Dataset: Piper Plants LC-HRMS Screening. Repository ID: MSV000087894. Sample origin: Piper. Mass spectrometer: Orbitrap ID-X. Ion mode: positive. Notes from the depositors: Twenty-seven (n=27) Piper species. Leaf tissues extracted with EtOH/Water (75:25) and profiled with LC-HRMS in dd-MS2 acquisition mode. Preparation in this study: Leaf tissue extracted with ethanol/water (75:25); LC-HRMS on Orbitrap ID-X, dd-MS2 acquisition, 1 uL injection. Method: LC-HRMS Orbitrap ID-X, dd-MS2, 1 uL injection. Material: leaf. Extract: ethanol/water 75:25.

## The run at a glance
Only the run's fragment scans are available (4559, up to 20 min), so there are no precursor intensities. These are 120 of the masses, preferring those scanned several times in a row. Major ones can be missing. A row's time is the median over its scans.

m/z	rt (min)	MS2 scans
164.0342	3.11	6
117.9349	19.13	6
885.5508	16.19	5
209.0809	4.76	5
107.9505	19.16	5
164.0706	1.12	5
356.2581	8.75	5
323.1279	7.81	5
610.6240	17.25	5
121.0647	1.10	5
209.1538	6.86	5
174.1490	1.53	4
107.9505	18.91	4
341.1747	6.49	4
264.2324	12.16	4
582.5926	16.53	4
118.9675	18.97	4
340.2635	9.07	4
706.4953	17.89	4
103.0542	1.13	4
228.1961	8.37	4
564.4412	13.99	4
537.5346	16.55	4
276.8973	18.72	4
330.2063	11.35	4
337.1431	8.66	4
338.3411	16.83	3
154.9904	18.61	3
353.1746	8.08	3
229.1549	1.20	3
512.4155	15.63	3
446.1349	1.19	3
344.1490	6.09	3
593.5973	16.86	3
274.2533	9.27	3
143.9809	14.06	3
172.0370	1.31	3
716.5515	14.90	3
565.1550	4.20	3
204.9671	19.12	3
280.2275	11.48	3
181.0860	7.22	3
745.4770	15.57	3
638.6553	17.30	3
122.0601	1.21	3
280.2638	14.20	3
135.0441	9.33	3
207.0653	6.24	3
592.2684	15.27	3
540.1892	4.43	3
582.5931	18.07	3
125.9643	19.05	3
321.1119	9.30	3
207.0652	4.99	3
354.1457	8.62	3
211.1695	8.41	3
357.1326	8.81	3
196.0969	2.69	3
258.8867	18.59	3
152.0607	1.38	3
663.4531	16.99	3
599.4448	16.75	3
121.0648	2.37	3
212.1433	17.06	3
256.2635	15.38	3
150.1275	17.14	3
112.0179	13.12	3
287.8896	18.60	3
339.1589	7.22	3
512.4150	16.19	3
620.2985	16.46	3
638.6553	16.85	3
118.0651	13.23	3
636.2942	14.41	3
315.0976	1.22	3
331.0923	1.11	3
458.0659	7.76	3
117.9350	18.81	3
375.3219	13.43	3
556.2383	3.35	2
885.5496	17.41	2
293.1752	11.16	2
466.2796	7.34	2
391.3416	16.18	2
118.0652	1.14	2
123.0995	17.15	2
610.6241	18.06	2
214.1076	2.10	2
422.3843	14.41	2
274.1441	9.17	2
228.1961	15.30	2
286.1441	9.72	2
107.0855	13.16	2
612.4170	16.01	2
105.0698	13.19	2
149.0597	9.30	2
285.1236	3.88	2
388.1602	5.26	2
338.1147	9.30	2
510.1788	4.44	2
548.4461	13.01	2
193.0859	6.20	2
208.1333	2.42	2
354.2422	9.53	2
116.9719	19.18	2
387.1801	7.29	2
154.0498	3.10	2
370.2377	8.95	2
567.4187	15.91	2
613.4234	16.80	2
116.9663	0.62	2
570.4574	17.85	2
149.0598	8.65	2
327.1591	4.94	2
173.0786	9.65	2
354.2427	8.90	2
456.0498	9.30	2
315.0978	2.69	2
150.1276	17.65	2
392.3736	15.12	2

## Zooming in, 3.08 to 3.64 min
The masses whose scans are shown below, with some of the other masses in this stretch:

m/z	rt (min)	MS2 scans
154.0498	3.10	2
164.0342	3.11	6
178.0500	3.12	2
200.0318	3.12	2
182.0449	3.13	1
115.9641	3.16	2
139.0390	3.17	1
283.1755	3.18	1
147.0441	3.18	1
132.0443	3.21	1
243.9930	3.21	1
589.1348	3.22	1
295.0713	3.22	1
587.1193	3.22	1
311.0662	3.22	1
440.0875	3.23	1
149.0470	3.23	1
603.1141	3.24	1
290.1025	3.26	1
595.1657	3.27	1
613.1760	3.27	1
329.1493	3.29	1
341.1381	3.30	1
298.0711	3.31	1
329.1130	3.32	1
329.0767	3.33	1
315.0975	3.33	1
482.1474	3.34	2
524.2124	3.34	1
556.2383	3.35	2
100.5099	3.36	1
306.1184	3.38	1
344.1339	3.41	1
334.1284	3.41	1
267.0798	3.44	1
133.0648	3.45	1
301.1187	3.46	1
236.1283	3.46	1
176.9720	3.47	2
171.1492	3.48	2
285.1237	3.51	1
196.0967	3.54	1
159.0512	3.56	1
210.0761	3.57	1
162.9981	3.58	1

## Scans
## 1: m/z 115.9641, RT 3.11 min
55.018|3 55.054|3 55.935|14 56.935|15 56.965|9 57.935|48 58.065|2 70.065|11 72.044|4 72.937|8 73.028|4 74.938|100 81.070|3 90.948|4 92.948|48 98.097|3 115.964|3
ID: Likely nickel adduct ion: NiC2H4NO+.

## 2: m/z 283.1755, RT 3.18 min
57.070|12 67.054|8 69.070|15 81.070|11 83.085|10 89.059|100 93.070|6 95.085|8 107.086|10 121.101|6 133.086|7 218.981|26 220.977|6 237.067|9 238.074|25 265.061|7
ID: Tentative composition C12H27O7+. The call may need more than this one scan.
Ranked candidates for C12H26O7 [M+H]+: Hexaethylene glycol, OCCOCCOCCOCCOCCOCCO, p=0.52; COCCOCCOCCOCCOCCOCO, p=0.09; not listed, p=0.39
Fragment ions: m/z 133.086 C6H13O3+; m/z 121.101 C9H13+; m/z 107.086 C8H11+; m/z 95.085 C7H11+; m/z 93.070 C7H9+; m/z 89.059 C4H9O2+; m/z 83.085 C6H11+; m/z 81.070 C6H9+; m/z 69.070 C5H9+; m/z 67.054 C5H7+; m/z 57.070 C4H9+

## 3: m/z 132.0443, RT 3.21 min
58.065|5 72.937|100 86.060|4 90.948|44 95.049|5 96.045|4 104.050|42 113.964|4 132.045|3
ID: The ion is C8H6NO+. Another ion of the same compound would help confirm this. Much of the strong signal is not assigned to this ion.

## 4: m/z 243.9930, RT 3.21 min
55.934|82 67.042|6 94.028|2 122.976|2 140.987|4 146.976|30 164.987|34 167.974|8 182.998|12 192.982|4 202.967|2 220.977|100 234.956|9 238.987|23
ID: Reads as inorganic or metal-containing ion.

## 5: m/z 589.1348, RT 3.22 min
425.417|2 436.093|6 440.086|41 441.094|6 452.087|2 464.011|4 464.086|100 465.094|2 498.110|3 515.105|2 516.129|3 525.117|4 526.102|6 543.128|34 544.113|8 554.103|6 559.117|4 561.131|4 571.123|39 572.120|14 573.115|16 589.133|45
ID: C32H21N4O8+; most likely C32H20N4O8 as [M+H]+. No structure assigned.
Fragment ions: m/z 589.133 C32H21N4O8+ precursor; m/z 573.115 C32H19N3O8+•; m/z 571.123 C32H19N4O7+; m/z 544.113 C31H18N3O7+; m/z 543.128 C31H19N4O6+; m/z 526.102 C31H16N3O6+; m/z 464.086 C26H14N3O6+; m/z 440.086 C24H14N3O6+

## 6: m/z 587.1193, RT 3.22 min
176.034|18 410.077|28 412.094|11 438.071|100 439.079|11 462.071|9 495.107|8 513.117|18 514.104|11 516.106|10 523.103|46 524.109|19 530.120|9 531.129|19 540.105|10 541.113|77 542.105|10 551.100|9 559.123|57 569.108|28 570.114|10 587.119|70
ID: Neutral losses: H2O to 569.108, CO to 559.123, CH2O2 to 541.113, CH2O2 + H2O to 523.103. Formula candidates: C19H27N2O19+ 0.68. If right, neutral C19H26N2O19, [M+H]+. Under C19H27N2O19+: assigned product ions: 569.108 C19H25N2O18+, 559.123 C18H27N2O18+, 551.100 C19H23N2O17+, 541.113 C18H25N2O17+, 531.129 C17H27N2O17+, 523.103 C18H23N2O16+, 514.104 C17H24NO17+, 513.117 C17H25N2O16+, 495.107 C17H23N2O15+, 462.071 C13H20NO17+, 438.071 C11H20NO17+, 412.094 C10H22NO16+, 410.077 C10H20NO16+, 176.034 C9H6NO3+. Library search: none.

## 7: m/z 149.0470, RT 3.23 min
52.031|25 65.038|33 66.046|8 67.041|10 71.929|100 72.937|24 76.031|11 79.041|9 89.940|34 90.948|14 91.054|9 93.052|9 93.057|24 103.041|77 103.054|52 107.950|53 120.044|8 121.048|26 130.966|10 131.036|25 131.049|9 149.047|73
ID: Neutral losses: H2O to 131.036, CH2O2 to 103.041. By mass alone: 103.054 C8H7+, 91.054 C7H7+. No formula scored well. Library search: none.

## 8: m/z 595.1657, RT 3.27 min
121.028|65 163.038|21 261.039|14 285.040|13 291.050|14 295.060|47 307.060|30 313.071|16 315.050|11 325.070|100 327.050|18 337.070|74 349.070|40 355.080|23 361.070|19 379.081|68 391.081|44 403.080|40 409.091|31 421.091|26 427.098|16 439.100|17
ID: Level 3: C27H30O15 | [M+H]+ | Vicenin 2 or isomer | O=c1cc(-c2ccc(O)cc2)oc2c(C3OC(CO)C(O)C(O)C3O)c(O)c(C3OC(CO)C(O)C(O)C3O)c(O)c12.
Fragment ions: m/z 355.080 C19H15O7+; m/z 337.070 C19H13O6+; m/z 325.070 C18H13O6+; m/z 313.071 C17H13O6+; m/z 307.060 C18H11O5+; m/z 295.060 C17H11O5+

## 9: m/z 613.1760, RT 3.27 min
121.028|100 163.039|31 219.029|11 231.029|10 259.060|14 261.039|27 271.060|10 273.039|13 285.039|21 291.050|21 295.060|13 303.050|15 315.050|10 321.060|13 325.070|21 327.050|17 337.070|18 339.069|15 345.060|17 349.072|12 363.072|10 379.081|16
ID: C27H33O16+; most likely C27H32O16 as [M+H]+. No structure assigned.
Ranked candidates for C27H32O16 [M+H]+: O=C(CC(=O)c1c(O)c(C2OC(CO)C(O)C(O)C2O)c(O)c(C2OC(CO)C(O)C(O)C2O)c1O)c1ccc(O)cc1, p=0.48; O=C1CC(O)(c2ccc(O)cc2)Oc2c1c(O)c(C1OC(CO)C(O)C(O)C1O)c(O)c2C1OC(CO)C(O)C(O)C1O, p=0.11; not listed, p=0.41
Fragment ions: m/z 363.072 C17H15O9+; m/z 345.060 C17H13O8+; m/z 337.070 C19H13O6+; m/z 327.050 C17H11O7+; m/z 325.070 C18H13O6+; m/z 321.060 C15H13O8+; m/z 315.050 C16H11O7+; m/z 303.050 C15H11O7+; m/z 295.060 C17H11O5+; m/z 291.050 C14H11O7+; m/z 285.039 C15H9O6+; m/z 273.039 C14H9O6+; m/z 271.060 C15H11O5+; m/z 261.039 C13H9O6+; m/z 259.060 C14H11O5+; m/z 231.029 C12H7O5+; m/z 219.029 C11H7O5+; m/z 163.039 C9H7O3+; m/z 121.028 C7H5O2+

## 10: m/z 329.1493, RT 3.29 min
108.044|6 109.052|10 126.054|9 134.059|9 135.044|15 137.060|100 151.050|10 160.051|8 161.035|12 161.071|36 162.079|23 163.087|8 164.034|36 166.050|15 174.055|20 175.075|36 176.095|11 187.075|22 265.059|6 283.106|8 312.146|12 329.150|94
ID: C18H21N2O4+; most likely C18H20N2O4 as [M+H]+. No structure assigned.
Fragment ions: m/z 329.150 C18H21N2O4+ precursor; m/z 312.146 C18H20N2O3+•; m/z 283.106 C16H15N2O3+; m/z 187.075 C12H11O2+; m/z 176.095 C10H12N2O+•; m/z 175.075 C11H11O2+; m/z 174.055 C10H8NO2+; m/z 166.050 C8H8NO3+; m/z 164.034 C8H6NO3+; m/z 163.087 C9H11N2O+; m/z 162.079 C9H10N2O+•; m/z 161.071 C9H9N2O+; m/z 161.035 C8H5N2O2+; m/z 151.050 C7H7N2O2+; m/z 137.060 C8H9O2+; m/z 135.044 C8H7O2+; m/z 134.059 C8H8NO+; m/z 126.054 C6H8NO2+; m/z 109.052 C6H7NO+•; m/z 108.044 C6H6NO+

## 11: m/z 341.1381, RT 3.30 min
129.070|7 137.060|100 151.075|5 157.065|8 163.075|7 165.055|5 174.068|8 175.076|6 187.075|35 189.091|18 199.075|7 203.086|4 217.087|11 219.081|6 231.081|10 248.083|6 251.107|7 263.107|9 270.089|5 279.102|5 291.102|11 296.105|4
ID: The ion is C20H21O5+.
Fragment ions: m/z 279.102 C18H15O3+; m/z 263.107 C18H15O2+; m/z 251.107 C17H15O2+; m/z 219.081 C16H11O+; m/z 199.075 C13H11O2+; m/z 189.091 C12H13O2+; m/z 187.075 C12H11O2+; m/z 175.076 C11H11O2+; m/z 165.055 C9H9O3+; m/z 163.075 C10H11O2+; m/z 157.065 C11H9O+; m/z 151.075 C9H11O2+; m/z 137.060 C8H9O2+; m/z 129.070 C10H9+

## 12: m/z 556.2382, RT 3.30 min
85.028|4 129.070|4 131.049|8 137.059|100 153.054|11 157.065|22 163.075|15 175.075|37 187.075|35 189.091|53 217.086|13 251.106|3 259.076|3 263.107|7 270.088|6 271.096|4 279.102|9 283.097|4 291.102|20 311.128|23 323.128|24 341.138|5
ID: C26H34O12, [M+NH4]+, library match (level 2). SMILES COc1cc(C(O)C2COC(c3ccc(OC4OC(CO)C(O)C(O)C4O)c(OC)c3)C2CO)ccc1O Regioisomers cannot be ruled out by MS2. Compound class: Lignans, neolignans and related compounds / Lignan glycosides.
Fragment ions: m/z 291.102 C19H15O3+; m/z 283.097 C17H15O4+; m/z 271.096 C16H15O4+; m/z 263.107 C18H15O2+; m/z 259.076 C18H11O2+; m/z 251.106 C17H15O2+; m/z 217.086 C13H13O3+; m/z 189.091 C12H13O2+; m/z 187.075 C12H11O2+; m/z 175.075 C11H11O2+; m/z 163.075 C10H11O2+; m/z 157.065 C11H9O+; m/z 153.054 C8H9O3+; m/z 137.059 C8H9O2+; m/z 131.049 C9H7O+; m/z 129.070 C10H9+; m/z 85.028 C4H5O2+

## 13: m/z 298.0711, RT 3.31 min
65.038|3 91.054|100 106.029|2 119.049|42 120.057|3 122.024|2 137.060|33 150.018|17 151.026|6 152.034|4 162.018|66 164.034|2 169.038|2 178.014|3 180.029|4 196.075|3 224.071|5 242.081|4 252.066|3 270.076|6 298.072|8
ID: The ion is C16H12NO5+.
Fragment ions: m/z 298.072 C16H12NO5+ precursor; m/z 270.076 C15H12NO4+; m/z 242.081 C14H12NO3+; m/z 180.029 C8H6NO4+; m/z 150.018 C7H4NO3+; m/z 119.049 C8H7O+; m/z 91.054 C7H7+

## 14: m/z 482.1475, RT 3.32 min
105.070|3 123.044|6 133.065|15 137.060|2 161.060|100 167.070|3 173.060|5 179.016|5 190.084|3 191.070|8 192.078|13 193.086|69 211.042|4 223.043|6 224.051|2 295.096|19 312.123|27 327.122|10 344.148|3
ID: By mass alone: 123.044 C7H7O2+. No formula scored well. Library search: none.

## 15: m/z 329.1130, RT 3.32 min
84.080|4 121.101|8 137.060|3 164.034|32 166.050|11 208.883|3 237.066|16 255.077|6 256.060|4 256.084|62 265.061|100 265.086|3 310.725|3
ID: Formula C17H16N2O5 ([M+H]+), rings plus double bonds: 11. No structure assigned.
Fragment ions: m/z 265.061 C15H9N2O3+; m/z 256.084 C14H12N2O3+•; m/z 255.077 C14H11N2O3+; m/z 237.066 C14H9N2O2+; m/z 166.050 C8H8NO3+; m/z 164.034 C8H6NO3+; m/z 121.101 C9H13+; m/z 84.080 C5H10N+

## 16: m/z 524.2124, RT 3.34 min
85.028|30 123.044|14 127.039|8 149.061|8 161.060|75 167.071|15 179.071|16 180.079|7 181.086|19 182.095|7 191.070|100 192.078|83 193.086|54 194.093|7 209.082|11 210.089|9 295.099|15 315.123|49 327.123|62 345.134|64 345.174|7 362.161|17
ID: C25H34NO11+; most likely C25H33NO11 as [M+H]+. No structure assigned.
Fragment ions: m/z 362.161 C19H24NO6+; m/z 345.134 C19H21O6+; m/z 327.123 C19H19O5+; m/z 315.123 C18H19O5+; m/z 193.086 C11H13O3+; m/z 192.078 C11H12O3+•; m/z 191.070 C11H11O3+; m/z 181.086 C10H13O3+; m/z 179.071 C10H11O3+; m/z 167.071 C9H11O3+; m/z 161.060 C10H9O2+; m/z 127.039 C6H7O3+; m/z 123.044 C7H7O2+; m/z 85.028 C4H5O2+

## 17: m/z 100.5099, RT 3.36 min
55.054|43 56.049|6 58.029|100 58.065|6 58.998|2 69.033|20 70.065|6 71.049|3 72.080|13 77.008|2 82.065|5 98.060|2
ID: No formula scored well. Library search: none.

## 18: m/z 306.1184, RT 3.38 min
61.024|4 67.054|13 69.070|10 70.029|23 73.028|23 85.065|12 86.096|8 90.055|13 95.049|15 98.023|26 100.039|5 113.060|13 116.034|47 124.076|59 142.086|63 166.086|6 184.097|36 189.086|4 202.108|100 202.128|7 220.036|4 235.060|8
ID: The ion is C12H20NO8+. Class: Carboxylic acids and derivatives.
Fragment ions: m/z 235.060 C12H11O5+; m/z 202.108 C9H16NO4+; m/z 184.097 C9H14NO3+; m/z 166.086 C9H12NO2+; m/z 142.086 C7H12NO2+; m/z 124.076 C7H10NO+; m/z 116.034 C4H6NO3+; m/z 113.060 C6H9O2+; m/z 100.039 C4H6NO2+; m/z 98.023 C4H4NO2+; m/z 95.049 C6H7O+; m/z 90.055 C3H8NO2+; m/z 86.096 C5H12N+; m/z 85.065 C5H9O+; m/z 73.028 C3H5O2+; m/z 70.029 C3H4NO+; m/z 69.070 C5H9+; m/z 67.054 C5H7+

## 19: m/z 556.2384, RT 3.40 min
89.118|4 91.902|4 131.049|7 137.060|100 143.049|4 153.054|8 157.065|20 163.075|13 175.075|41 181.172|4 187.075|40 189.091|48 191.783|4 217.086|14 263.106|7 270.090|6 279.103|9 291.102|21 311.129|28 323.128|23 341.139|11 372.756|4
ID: Level 2: C26H34O12 | [M+NH4]+ | COc1cc(C(O)C2COC(c3ccc(OC4OC(CO)C(O)C(O)C4O)c(OC)c3)C2CO)ccc1O No standard was run, so an isomer is possible. Class: Lignans, neolignans and related compounds > Lignan glycosides.
Fragment ions: m/z 291.102 C19H15O3+; m/z 270.090 C19H12NO+; m/z 217.086 C13H13O3+; m/z 189.091 C12H13O2+; m/z 187.075 C12H11O2+; m/z 175.075 C11H11O2+; m/z 163.075 C10H11O2+; m/z 157.065 C11H9O+; m/z 153.054 C8H9O3+; m/z 137.060 C8H9O2+

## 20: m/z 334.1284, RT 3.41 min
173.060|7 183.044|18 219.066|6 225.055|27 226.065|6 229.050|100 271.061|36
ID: The ion is C17H20NO6+.
Fragment ions: m/z 229.050 C13H9O4+; m/z 183.044 C12H7O2+; m/z 173.060 C11H9O2+

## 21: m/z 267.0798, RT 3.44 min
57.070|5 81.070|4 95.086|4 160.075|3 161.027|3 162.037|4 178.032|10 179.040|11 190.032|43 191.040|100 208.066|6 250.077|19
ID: Ion C12H15N2O3S+; neutral C12H14N2O3S, RDBE 7; structure open.
Fragment ions: m/z 250.077 C12H14N2O2S+•; m/z 191.040 C10H9NOS+•; m/z 190.032 C10H8NOS+; m/z 179.040 C9H9NOS+•; m/z 178.032 C9H8NOS+; m/z 95.086 C7H11+; m/z 81.070 C6H9+; m/z 57.070 C4H9+

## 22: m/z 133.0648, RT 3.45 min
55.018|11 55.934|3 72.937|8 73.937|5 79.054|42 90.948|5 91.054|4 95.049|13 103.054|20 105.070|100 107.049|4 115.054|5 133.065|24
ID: C9H9O+; most likely C9H8O as [M+H]+. No structure assigned.
Ranked candidates for C9H8O [M+H]+: 6-methyl-1-benzofuran, Cc1ccc2ccoc2c1, p=0.04; 4-Methylbenzofuran, Cc1cccc2occc12, p=0.03; 5-methyl-1-benzofuran, Cc1ccc2occc2c1, p=0.03; not listed, p=0.90
Fragment ions: m/z 133.065 C9H9O+ precursor; m/z 115.054 C9H7+; m/z 105.070 C8H9+; m/z 103.054 C8H7+; m/z 95.049 C6H7O+; m/z 79.054 C6H7+; m/z 55.018 C3H3O+

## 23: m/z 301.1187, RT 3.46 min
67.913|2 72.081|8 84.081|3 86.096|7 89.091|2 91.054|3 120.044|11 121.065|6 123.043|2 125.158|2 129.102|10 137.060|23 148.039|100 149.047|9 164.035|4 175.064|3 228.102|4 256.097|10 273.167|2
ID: Tentative composition C16H17N2O4+.
Fragment ions: m/z 228.102 C14H14NO2+; m/z 164.035 C8H6NO3+; m/z 148.039 C8H6NO2+; m/z 137.060 C8H9O2+; m/z 121.065 C8H9O+; m/z 120.044 C7H6NO+; m/z 72.081 C4H10N+

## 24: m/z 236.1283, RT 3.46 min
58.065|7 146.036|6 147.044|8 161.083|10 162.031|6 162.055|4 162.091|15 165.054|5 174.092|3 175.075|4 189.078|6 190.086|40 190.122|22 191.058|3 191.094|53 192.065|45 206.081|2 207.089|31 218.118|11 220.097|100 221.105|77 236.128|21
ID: The ion is C13H18NO3+.
Fragment ions: m/z 236.128 C13H18NO3+ precursor; m/z 221.105 C12H15NO3+•; m/z 220.097 C12H14NO3+; m/z 218.118 C13H16NO2+; m/z 207.089 C11H13NO3+•; m/z 192.065 C10H10NO3+; m/z 191.094 C11H13NO2+•; m/z 190.122 C12H16NO+; m/z 190.086 C11H12NO2+; m/z 175.075 C11H11O2+; m/z 165.054 C9H9O3+; m/z 162.091 C10H12NO+; m/z 162.055 C9H8NO2+; m/z 161.083 C10H11NO+•; m/z 147.044 C9H7O2+; m/z 58.065 C3H8N+

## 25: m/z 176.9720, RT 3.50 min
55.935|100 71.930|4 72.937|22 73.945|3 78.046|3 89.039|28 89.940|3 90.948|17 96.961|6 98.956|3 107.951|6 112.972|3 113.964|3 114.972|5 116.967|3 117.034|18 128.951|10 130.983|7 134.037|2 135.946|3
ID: Reads as inorganic or metal-containing ion.

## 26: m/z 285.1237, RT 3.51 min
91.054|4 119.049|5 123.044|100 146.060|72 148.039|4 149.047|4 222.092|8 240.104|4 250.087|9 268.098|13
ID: The ion is C16H17N2O3+.
Fragment ions: m/z 222.092 C15H12NO+; m/z 148.039 C8H6NO2+; m/z 146.060 C9H8NO+; m/z 123.044 C7H7O2+; m/z 119.049 C8H7O+; m/z 91.054 C7H7+

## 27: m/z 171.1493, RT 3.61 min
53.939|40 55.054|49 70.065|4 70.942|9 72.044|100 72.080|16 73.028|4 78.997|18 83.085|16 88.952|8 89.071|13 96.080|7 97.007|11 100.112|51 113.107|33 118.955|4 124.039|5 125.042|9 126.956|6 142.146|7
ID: C9H19N2O+; most likely C9H18N2O as [M+H]+. No structure assigned.
Fragment ions: m/z 113.107 C6H13N2+; m/z 100.112 C6H14N+; m/z 96.080 C6H10N+; m/z 89.071 C3H9N2O+; m/z 83.085 C6H11+; m/z 72.080 C4H10N+; m/z 72.044 C3H6NO+; m/z 70.065 C4H8N+; m/z 55.054 C4H7+

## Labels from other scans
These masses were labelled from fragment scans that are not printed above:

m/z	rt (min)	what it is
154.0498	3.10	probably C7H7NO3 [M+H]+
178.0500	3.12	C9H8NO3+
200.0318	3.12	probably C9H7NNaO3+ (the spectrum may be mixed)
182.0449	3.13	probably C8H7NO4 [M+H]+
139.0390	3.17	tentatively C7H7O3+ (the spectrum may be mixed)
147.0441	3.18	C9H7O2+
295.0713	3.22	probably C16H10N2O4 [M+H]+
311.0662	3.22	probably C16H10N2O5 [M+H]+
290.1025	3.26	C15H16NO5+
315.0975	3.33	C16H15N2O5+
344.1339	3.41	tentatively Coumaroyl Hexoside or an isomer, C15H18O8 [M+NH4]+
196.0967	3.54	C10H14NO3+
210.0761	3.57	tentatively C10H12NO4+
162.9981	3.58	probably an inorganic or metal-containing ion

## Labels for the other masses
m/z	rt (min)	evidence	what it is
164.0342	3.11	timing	probably [M+H-H2O]+ of the molecule that gives 182.0449 (C8H7NO4)
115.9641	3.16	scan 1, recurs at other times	probably a nickel adduct ion (perhaps background, or a peak's tail)
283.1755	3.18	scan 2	tentatively C12H27O7+
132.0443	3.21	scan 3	probably C8H6NO+ (the spectrum may be mixed)
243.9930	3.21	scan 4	probably an inorganic or metal-containing ion
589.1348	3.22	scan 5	probably C32H20N4O8 [M+H]+
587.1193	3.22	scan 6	unknown
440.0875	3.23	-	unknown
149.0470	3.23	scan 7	unknown
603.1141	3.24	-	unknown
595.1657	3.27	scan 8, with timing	tentatively Vicenin 2 or an isomer, C27H30O15 [M+H]+, though it may just be [M+H-H2O]+ of the molecule that gives 613.1760 (C27H32O16)
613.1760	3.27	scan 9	probably C27H32O16 [M+H]+
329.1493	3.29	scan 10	probably C18H20N2O4 [M+H]+
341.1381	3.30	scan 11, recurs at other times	C20H21O5+ (perhaps background, or a peak's tail)
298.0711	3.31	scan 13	C16H12NO5+
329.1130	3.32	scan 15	probably C17H16N2O5 [M+H]+
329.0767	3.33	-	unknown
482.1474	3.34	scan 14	unknown
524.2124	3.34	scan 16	probably C25H33NO11 [M+H]+
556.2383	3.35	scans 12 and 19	putatively COc1cc(C(O)C2COC(c3ccc(OC4OC(CO)C(O)C(O)C4O)c(OC)c3)C2CO)ccc1O or an isomer, C26H34O12 [M+NH4]+
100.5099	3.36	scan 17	unknown
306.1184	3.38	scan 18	C12H20NO8+
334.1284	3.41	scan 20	C17H20NO6+
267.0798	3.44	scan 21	C12H15N2O3S+
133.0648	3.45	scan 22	probably C9H8O [M+H]+
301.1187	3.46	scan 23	tentatively C16H17N2O4+
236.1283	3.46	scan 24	C13H18NO3+
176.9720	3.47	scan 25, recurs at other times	probably an inorganic or metal-containing ion (perhaps background, or a peak's tail)
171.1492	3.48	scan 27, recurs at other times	probably C9H18N2O [M+H]+ (perhaps background, or a peak's tail)
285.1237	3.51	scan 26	C16H17N2O3+
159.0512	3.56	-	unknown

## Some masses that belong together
- At 3.13 min, 2 masses probably come from one molecule, C8H7NO4: 182.0449 [M+H]+ and 164.0342 [M+H-H2O]+.